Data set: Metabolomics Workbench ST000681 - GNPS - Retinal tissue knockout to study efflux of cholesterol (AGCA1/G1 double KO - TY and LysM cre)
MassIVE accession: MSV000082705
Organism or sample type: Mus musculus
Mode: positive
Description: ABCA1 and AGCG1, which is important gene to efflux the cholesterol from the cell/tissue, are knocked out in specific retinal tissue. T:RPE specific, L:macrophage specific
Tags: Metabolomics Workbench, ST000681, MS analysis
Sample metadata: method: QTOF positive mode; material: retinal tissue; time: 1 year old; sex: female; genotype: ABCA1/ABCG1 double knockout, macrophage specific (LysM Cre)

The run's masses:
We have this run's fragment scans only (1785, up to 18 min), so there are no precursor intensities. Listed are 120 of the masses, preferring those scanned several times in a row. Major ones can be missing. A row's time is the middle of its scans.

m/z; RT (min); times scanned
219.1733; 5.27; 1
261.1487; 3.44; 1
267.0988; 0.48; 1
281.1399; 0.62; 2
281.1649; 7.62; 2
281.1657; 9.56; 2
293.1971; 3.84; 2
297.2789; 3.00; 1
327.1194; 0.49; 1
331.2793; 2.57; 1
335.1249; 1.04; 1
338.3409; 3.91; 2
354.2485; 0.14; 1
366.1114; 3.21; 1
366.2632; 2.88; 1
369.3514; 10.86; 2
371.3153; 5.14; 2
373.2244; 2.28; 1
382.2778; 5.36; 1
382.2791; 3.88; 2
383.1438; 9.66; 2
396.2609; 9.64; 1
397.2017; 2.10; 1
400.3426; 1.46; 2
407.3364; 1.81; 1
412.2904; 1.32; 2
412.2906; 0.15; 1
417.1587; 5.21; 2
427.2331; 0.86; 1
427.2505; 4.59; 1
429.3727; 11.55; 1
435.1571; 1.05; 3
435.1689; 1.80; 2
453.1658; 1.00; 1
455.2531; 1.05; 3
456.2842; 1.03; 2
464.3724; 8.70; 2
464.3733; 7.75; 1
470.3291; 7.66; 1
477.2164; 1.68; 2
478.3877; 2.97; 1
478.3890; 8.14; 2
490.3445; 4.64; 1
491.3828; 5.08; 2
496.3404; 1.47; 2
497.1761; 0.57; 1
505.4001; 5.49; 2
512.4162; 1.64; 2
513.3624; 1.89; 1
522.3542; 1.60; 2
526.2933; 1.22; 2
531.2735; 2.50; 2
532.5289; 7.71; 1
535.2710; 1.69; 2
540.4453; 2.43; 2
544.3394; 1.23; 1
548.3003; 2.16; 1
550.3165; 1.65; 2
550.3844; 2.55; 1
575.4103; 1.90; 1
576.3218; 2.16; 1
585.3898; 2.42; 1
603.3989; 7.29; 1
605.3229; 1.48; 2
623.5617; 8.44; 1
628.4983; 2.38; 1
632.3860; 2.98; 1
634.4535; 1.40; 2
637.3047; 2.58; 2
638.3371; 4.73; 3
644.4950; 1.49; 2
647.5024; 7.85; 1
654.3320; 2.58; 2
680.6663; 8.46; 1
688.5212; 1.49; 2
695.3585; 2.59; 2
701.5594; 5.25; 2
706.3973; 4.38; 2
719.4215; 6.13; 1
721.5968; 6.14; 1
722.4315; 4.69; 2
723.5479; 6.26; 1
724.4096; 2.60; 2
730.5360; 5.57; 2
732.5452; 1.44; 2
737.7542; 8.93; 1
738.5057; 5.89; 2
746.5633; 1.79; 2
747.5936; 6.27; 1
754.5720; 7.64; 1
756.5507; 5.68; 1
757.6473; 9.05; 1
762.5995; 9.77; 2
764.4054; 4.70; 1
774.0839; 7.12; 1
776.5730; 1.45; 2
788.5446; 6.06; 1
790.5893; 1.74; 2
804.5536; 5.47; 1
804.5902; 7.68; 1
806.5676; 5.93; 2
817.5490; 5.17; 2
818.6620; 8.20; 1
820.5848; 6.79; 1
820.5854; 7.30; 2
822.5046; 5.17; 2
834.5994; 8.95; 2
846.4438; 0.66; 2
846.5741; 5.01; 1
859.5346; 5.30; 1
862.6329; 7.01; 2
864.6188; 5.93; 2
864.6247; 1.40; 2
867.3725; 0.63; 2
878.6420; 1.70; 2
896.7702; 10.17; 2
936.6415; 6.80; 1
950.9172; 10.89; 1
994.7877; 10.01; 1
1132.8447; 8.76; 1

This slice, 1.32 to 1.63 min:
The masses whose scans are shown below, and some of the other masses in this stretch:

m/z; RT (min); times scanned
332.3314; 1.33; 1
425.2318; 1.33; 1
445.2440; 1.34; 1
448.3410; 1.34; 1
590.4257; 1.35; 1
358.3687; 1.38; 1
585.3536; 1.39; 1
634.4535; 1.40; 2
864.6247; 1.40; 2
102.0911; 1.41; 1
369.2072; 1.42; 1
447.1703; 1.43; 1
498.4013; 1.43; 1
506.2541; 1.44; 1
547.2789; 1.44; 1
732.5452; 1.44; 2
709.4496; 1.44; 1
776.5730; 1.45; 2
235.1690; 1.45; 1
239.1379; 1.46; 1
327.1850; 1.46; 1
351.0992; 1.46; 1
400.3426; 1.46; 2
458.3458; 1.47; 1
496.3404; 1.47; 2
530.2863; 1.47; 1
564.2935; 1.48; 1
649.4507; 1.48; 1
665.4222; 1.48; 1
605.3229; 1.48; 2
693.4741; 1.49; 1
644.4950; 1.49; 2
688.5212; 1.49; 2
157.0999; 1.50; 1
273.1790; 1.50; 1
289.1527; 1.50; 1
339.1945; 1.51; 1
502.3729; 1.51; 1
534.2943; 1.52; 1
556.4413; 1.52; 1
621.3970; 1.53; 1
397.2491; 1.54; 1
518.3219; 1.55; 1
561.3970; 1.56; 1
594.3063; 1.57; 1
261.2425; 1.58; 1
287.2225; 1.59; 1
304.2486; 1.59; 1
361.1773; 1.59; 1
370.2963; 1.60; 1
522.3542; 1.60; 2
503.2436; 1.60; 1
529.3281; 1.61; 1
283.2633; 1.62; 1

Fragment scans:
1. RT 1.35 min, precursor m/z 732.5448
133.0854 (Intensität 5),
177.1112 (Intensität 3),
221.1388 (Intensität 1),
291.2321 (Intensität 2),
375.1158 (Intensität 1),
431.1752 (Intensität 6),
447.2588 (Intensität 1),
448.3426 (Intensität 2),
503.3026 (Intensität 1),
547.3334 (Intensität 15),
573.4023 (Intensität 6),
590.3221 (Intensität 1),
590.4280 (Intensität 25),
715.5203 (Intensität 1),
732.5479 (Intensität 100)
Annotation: Ion formula probably C36H78NO13+. This scan alone may not settle the call.

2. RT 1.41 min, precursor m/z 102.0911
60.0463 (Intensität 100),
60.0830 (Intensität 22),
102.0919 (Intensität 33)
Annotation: Ion formula probably C5H12NO+. Much of the strong signal is not assigned to this ion.

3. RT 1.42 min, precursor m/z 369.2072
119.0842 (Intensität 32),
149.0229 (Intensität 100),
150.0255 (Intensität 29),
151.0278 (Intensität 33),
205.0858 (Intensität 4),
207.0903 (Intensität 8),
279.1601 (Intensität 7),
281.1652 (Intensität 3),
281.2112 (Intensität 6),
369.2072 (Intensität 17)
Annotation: Ion formula probably C23H29O4+. This scan alone may not settle the call.

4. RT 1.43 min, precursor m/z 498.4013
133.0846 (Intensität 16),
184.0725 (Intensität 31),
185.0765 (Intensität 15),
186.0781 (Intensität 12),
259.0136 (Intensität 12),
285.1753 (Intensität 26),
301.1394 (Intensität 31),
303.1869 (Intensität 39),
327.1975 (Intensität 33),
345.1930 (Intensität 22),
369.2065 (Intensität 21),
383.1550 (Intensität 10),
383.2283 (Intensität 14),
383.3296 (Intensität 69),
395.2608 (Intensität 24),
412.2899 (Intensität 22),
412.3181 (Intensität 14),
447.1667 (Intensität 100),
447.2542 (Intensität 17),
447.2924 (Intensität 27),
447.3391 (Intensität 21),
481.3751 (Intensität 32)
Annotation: Losses from the precursor: NH3 to 481.3751. Formula: undetermined. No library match.

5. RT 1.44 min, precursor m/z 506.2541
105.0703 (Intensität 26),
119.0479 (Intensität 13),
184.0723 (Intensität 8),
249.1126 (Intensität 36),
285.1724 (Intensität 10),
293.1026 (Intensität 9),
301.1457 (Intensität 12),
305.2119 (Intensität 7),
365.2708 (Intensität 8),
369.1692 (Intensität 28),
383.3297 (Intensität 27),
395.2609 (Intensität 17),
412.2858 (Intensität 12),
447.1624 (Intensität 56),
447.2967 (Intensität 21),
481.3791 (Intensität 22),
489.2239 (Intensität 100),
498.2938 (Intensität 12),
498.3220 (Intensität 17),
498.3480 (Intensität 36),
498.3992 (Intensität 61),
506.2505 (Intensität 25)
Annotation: Assigned ions: 489.2239 C30H33O6+, 249.1126 C14H17O4+. Ion formula probably C30H36NO6+.

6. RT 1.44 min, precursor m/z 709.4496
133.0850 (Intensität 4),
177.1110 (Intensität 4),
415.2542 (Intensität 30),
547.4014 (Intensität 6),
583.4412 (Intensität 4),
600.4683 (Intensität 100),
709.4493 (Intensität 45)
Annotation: Ranked ion formulas (unconfirmed): C37H66NaO11+, score 0.15. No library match.

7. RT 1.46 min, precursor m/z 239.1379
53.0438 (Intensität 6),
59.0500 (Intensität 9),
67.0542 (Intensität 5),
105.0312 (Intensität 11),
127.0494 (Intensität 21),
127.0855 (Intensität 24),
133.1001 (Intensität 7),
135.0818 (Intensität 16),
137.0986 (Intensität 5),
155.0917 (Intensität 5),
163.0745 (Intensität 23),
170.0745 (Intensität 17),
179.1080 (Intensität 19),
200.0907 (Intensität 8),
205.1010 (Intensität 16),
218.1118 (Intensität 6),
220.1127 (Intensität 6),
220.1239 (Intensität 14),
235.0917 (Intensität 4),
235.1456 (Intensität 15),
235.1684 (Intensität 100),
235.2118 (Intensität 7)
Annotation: By mass alone: 127.0494 C5H7N2O2+, 59.0500 C3H7O+. Formula: undetermined. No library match.

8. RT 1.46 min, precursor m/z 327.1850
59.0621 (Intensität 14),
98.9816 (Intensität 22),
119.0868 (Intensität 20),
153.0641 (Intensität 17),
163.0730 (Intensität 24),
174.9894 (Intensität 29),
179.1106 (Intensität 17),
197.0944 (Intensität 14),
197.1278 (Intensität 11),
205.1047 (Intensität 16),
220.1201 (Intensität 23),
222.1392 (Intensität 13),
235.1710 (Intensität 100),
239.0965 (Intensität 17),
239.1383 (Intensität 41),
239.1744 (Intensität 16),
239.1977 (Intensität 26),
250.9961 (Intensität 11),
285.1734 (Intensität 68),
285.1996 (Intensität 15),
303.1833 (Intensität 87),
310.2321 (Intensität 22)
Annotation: Losses from the precursor: C2H2O to 285.1734. Formula: undetermined. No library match.

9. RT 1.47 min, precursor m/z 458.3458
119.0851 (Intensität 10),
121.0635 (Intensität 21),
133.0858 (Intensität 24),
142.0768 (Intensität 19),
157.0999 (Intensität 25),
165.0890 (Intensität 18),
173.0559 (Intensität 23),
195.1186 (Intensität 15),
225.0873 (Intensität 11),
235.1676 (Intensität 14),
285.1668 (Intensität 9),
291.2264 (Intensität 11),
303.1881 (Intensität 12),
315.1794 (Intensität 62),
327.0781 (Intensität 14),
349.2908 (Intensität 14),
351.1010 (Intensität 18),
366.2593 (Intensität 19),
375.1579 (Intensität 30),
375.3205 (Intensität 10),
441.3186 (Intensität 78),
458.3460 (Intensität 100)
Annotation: Losses from the precursor: NH3 to 441.3186. By mass alone: 119.0851 C9H11+. Formula: undetermined. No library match.

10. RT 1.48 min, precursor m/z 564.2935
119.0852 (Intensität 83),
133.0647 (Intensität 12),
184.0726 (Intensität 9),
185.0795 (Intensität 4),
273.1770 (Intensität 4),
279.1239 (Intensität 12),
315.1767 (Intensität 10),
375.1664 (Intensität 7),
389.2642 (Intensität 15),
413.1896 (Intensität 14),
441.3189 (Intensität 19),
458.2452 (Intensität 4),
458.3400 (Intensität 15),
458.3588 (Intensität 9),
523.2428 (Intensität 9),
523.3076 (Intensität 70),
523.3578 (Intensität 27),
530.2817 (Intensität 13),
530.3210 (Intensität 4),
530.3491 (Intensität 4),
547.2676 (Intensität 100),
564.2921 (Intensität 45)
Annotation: Losses from the precursor: NH3 to 547.2676. By mass alone: 119.0852 C9H11+. Formula: undetermined. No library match.

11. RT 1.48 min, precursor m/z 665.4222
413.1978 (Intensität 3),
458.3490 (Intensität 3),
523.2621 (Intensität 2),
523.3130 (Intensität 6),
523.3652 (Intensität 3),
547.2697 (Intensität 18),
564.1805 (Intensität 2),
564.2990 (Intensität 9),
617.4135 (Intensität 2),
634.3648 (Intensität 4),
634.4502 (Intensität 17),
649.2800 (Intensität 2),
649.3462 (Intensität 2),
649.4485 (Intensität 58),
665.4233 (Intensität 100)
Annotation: Ion formula probably C32H66KO11+. This ion alone may not settle the call.

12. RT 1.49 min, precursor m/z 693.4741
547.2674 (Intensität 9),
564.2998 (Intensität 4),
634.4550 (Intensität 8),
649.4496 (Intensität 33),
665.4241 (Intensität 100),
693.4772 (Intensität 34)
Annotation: Ion formula probably C34H70NaO12+. This ion alone may not settle the call. Much of the strong signal is not assigned to this ion.

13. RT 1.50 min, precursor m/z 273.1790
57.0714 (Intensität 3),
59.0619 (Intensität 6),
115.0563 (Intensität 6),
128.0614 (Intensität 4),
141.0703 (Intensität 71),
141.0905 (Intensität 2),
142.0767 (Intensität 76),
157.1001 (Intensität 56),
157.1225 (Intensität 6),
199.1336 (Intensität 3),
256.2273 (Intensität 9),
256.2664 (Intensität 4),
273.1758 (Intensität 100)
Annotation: Ranked ion formulas (unconfirmed): C13H25N2O4+, score 0.16. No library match.

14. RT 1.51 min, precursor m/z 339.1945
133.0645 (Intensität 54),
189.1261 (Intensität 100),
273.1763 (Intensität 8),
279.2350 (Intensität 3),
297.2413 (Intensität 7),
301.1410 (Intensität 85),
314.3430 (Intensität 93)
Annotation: Fragments: 189.1261 C13H17O+, 133.0645 C9H9O+. Ion formula probably C22H27O3+. Much of the strong signal is not assigned to this ion.

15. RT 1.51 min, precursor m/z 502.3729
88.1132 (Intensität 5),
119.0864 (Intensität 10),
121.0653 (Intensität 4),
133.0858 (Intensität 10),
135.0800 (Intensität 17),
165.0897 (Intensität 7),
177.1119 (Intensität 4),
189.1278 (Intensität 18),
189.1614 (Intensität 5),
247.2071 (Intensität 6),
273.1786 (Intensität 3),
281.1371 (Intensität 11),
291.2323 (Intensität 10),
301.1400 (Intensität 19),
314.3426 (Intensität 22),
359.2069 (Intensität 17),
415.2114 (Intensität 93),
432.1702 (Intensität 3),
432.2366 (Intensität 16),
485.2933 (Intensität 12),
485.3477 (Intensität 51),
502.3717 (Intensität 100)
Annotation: Losses from the precursor: NH3 to 485.3477. By mass alone: 119.0864 C9H11+. Formula: undetermined. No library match.

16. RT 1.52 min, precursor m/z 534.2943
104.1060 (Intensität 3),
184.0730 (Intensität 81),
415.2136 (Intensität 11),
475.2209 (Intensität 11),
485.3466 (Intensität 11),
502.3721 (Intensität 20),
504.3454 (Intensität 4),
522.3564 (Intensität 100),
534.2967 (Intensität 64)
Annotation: Losses from the precursor: C3H9N to 475.2209. Ion formula probably C24H50KNO7P+.

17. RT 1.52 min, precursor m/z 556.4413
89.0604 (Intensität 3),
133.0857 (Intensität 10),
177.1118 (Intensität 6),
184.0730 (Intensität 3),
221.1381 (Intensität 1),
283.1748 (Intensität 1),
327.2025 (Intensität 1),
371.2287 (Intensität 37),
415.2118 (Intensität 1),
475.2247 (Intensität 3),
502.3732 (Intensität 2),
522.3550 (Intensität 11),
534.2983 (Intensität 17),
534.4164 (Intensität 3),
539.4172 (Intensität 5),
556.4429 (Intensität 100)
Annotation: Fragment formulas: 539.4172 C28H59O9+, 371.2287 C16H35O9+, 177.1118 C8H17O4+, 133.0857 C6H13O3+, 89.0604 C4H9O2+. Tentatively Octaethylene glycol monododecyl ether, CCCCCCCCCCCCOCCOCCOCCOCCOCCOCCOCCOCCO or a related isomer (C28H58O9, [M+NH4]+). Likely class: Organooxygen compounds.

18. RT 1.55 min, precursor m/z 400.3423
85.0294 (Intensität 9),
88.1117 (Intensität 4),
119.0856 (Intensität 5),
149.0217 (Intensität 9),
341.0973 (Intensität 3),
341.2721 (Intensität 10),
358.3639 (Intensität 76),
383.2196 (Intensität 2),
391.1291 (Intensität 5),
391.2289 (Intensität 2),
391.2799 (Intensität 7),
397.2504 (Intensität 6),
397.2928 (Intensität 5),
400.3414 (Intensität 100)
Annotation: Ion formula probably C23H46NO4+. This scan alone may not settle the call.

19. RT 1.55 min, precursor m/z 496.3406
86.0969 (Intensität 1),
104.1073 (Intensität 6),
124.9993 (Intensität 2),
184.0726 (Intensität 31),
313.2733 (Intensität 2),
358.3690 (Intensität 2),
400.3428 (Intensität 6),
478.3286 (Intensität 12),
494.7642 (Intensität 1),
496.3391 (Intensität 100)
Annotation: Fragment formulas: 478.3286 C24H49NO6P+, 184.0726 C5H15NO4P+. Fragments are those of a lysophosphatidylcholine. Mass fits LPC 16:0, C24H50NO7P, as [M+H]+.

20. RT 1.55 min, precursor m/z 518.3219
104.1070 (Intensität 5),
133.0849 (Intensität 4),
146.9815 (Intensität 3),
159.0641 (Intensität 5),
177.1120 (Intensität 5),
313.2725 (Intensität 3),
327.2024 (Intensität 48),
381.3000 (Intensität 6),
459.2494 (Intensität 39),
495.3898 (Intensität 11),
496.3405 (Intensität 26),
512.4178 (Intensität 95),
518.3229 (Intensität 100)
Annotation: Losses from the precursor: C3H9N to 459.2494. Assigned ions: 459.2494 C21H41NaO7P+, 381.3000 C23H41O4+. The ion is C24H50NNaO7P+.

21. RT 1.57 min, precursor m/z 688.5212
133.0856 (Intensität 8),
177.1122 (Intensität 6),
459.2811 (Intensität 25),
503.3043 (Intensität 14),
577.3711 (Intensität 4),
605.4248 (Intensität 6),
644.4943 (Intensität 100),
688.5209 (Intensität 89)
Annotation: Ion formula probably C34H74NO12+. This scan alone may not settle the call.

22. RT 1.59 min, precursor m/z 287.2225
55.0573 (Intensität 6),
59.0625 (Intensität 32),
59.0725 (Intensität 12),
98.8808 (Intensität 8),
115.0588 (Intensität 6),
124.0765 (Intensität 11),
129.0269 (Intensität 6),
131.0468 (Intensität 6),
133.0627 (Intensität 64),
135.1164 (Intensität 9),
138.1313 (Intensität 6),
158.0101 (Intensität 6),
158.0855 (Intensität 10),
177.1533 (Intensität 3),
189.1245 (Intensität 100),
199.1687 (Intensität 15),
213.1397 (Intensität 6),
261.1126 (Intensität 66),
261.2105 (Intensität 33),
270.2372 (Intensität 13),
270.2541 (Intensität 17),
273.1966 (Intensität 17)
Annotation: Ion formula probably C16H31O4+. This ion alone may not settle the call. Much of the strong signal is not assigned to this ion.

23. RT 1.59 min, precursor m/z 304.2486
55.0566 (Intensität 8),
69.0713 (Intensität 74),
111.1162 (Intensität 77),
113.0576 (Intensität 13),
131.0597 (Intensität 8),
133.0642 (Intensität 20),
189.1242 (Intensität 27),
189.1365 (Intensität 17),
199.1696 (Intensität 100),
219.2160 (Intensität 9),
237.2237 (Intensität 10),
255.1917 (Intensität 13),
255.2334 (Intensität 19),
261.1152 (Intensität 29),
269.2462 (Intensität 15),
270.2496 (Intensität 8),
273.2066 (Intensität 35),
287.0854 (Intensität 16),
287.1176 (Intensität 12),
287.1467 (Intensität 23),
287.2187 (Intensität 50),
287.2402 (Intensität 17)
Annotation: Losses from the precursor: CH5N to 273.2066. Peaks explained: 273.2066 C15H29O4+, 199.1696 C12H23O2+, 133.0642 C9H9O+, 111.1162 C8H15+. Ion formula probably C16H34NO4+.

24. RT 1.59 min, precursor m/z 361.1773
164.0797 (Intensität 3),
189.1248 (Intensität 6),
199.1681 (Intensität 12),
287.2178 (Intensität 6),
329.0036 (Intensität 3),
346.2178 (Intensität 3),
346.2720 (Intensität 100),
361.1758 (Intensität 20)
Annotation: Ion formula probably C22H26NaO3+. This ion alone may not settle the call. Much of the strong signal is not assigned to this ion.

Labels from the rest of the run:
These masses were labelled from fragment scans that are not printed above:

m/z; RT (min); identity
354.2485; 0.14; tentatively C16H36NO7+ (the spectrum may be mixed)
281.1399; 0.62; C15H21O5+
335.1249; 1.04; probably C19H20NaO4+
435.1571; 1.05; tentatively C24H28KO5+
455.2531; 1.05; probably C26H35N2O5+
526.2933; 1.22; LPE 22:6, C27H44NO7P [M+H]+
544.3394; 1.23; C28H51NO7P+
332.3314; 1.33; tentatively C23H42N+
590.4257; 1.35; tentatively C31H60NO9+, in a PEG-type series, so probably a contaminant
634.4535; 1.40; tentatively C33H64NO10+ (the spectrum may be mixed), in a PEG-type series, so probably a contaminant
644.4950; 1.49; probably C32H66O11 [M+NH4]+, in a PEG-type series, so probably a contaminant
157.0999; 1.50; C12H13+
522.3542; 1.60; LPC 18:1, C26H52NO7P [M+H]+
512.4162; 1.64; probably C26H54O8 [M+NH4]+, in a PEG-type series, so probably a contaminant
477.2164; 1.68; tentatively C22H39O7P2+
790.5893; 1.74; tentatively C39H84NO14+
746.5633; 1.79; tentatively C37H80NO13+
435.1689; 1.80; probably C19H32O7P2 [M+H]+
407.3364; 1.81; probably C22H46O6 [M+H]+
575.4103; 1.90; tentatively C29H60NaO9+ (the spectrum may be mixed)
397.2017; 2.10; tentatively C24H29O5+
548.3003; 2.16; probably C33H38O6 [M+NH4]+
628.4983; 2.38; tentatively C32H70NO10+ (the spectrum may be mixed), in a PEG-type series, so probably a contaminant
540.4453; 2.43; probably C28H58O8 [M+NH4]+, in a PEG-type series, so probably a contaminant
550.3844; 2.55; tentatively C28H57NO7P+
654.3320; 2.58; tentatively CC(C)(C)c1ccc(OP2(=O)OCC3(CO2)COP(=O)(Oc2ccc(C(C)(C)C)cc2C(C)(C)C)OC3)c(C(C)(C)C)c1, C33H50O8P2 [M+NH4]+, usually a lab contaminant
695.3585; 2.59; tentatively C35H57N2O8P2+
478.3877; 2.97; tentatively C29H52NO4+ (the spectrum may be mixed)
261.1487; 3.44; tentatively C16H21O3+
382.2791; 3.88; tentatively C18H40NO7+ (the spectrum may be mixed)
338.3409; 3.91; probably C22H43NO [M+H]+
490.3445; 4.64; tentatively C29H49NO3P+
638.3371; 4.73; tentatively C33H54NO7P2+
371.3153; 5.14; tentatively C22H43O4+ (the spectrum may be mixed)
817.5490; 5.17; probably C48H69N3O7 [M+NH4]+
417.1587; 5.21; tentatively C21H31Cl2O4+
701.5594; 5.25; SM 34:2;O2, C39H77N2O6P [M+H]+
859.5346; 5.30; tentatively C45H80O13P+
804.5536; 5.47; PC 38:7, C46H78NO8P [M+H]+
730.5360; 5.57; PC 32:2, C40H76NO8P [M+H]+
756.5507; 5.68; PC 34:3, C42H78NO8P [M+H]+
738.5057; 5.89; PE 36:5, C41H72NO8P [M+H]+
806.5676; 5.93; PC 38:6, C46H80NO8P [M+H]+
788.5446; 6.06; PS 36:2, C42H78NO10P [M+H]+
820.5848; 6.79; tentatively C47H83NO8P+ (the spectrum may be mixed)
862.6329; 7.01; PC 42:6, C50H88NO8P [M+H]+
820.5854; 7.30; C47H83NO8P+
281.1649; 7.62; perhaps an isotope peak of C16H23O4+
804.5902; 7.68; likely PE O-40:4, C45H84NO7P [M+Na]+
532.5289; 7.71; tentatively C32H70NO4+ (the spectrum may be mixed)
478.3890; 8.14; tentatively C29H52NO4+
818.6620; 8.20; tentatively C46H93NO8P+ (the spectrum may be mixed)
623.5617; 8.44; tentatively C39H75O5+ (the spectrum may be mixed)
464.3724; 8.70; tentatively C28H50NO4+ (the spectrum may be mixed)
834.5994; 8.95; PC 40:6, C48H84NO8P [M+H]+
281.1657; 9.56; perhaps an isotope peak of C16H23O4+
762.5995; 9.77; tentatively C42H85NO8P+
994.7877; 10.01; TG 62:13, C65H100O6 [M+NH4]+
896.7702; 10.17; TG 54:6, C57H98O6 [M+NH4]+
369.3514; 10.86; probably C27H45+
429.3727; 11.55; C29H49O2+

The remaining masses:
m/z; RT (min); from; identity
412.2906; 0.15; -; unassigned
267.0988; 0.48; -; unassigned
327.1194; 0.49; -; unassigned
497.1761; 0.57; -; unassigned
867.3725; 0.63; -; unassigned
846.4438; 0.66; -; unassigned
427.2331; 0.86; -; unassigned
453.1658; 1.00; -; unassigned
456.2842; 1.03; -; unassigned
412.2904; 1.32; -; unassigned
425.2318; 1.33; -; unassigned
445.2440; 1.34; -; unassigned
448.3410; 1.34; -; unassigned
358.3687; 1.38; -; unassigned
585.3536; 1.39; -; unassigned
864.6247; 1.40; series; likely a PEG-type polymer or detergent, one of a series with steps of C2H4O
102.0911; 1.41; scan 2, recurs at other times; tentatively C5H12NO+ (the spectrum may be mixed) (perhaps background, or a peak's tail)
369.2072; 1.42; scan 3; tentatively C23H29O4+
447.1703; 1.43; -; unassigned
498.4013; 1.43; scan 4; unassigned
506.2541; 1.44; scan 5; tentatively C30H36NO6+
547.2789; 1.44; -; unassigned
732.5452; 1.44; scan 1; tentatively C36H78NO13+, in a PEG-type series, so probably a contaminant
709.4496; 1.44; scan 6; unassigned
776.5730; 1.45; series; likely a PEG-type polymer or detergent, one of a series with steps of C2H4O
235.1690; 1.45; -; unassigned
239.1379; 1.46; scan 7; unassigned
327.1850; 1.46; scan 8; unassigned
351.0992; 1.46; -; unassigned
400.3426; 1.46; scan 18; tentatively C23H46NO4+
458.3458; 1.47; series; likely a PEG-type polymer or detergent, one of a series with steps of C2H4O
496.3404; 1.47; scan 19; LPC 16:0, C24H50NO7P [M+H]+
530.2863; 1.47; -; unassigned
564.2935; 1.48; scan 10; unassigned
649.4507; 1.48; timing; probably [M+Na]+ of the molecule that gives 644.4950 (C32H66O11), in a PEG-type series, so probably a contaminant
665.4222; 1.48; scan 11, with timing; probably [M+K]+ of the molecule that gives 644.4950 (C32H66O11), in a PEG-type series, so probably a contaminant
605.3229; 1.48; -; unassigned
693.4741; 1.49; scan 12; tentatively C34H70NaO12+ (the spectrum may be mixed)
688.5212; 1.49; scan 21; tentatively C34H74NO12+, in a PEG-type series, so probably a contaminant
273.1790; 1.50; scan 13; unassigned
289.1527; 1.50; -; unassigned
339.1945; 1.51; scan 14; tentatively C22H27O3+ (the spectrum may be mixed)
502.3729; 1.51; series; likely a PEG-type polymer or detergent, one of a series with steps of C2H4O
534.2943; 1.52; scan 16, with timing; probably [M+K]+ of the molecule that gives 496.3404 (LPC 16:0)
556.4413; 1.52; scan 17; tentatively Octaethylene glycol monododecyl ether or an isomer, C28H58O9 [M+NH4]+, usually a lab contaminant
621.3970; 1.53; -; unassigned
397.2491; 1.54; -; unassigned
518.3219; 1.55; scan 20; probably C24H50NNaO7P+
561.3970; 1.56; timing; probably [M+Na]+ of the molecule that gives 556.4413 (tentatively Octaethylene glycol monododecyl ether or an isomer), usually a lab contaminant
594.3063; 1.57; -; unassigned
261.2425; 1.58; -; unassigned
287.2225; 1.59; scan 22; tentatively C16H31O4+ (the spectrum may be mixed)
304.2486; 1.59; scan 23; tentatively C16H34NO4+
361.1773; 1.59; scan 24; tentatively C22H26NaO3+ (the spectrum may be mixed)
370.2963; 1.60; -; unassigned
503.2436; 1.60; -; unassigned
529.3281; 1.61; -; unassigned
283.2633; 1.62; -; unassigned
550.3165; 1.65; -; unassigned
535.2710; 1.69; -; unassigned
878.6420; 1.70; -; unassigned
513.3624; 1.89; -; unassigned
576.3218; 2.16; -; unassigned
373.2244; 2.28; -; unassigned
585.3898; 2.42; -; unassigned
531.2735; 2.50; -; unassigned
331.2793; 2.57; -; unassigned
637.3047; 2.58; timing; probably [M+H]+ of the molecule that gives 654.3320 (C33H50O8P2), usually a lab contaminant
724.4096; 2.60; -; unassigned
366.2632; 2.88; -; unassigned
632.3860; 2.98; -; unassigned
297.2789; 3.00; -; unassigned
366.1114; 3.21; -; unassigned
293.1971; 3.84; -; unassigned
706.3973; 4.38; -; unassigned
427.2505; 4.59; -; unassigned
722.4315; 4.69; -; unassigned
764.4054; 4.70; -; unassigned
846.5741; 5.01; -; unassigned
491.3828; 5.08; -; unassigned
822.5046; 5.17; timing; probably [M+Na]+ of the molecule that gives 817.5490 (C48H69N3O7)
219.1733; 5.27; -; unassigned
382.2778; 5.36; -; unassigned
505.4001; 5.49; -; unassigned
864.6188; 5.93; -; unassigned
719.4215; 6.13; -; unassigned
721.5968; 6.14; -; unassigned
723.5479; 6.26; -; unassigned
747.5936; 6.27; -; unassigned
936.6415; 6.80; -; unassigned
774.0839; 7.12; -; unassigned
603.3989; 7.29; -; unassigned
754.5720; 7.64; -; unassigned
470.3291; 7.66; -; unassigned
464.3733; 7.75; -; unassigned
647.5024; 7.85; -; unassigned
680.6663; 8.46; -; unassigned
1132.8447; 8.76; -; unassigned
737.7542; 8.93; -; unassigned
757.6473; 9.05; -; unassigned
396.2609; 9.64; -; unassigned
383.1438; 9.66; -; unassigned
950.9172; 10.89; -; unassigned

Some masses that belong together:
- At 1.47 min, 2 masses probably come from one molecule, LPC 16:0 (C24H50NO7P): 496.3404 [M+H]+ and 534.2943 [M+K]+.
- At 1.49 min, 3 masses probably come from one molecule, C32H66O11, in a PEG-type series, so probably a contaminant: 644.4950 [M+NH4]+, 649.4507 [M+Na]+ and 665.4222 [M+K]+.
- At 1.52 min, 2 masses probably come from one molecule, tentatively Octaethylene glycol monododecyl ether or an isomer (C28H58O9), usually a lab contaminant: 556.4413 [M+NH4]+ and 561.3970 [M+Na]+.
- At 2.58 min, 2 masses probably come from one molecule, tentatively CC(C)(C)c1ccc(OP2(=O)OCC3(CO2)COP(=O)(Oc2ccc(C(C)(C)C)cc2C(C)(C)C)OC3)c(C(C)(C)C)c1 (C33H50O8P2), usually a lab contaminant: 654.3320 [M+NH4]+ and 637.3047 [M+H]+.
- At 5.17 min, 2 masses probably come from one molecule, C48H69N3O7: 817.5490 [M+NH4]+ and 822.5046 [M+Na]+.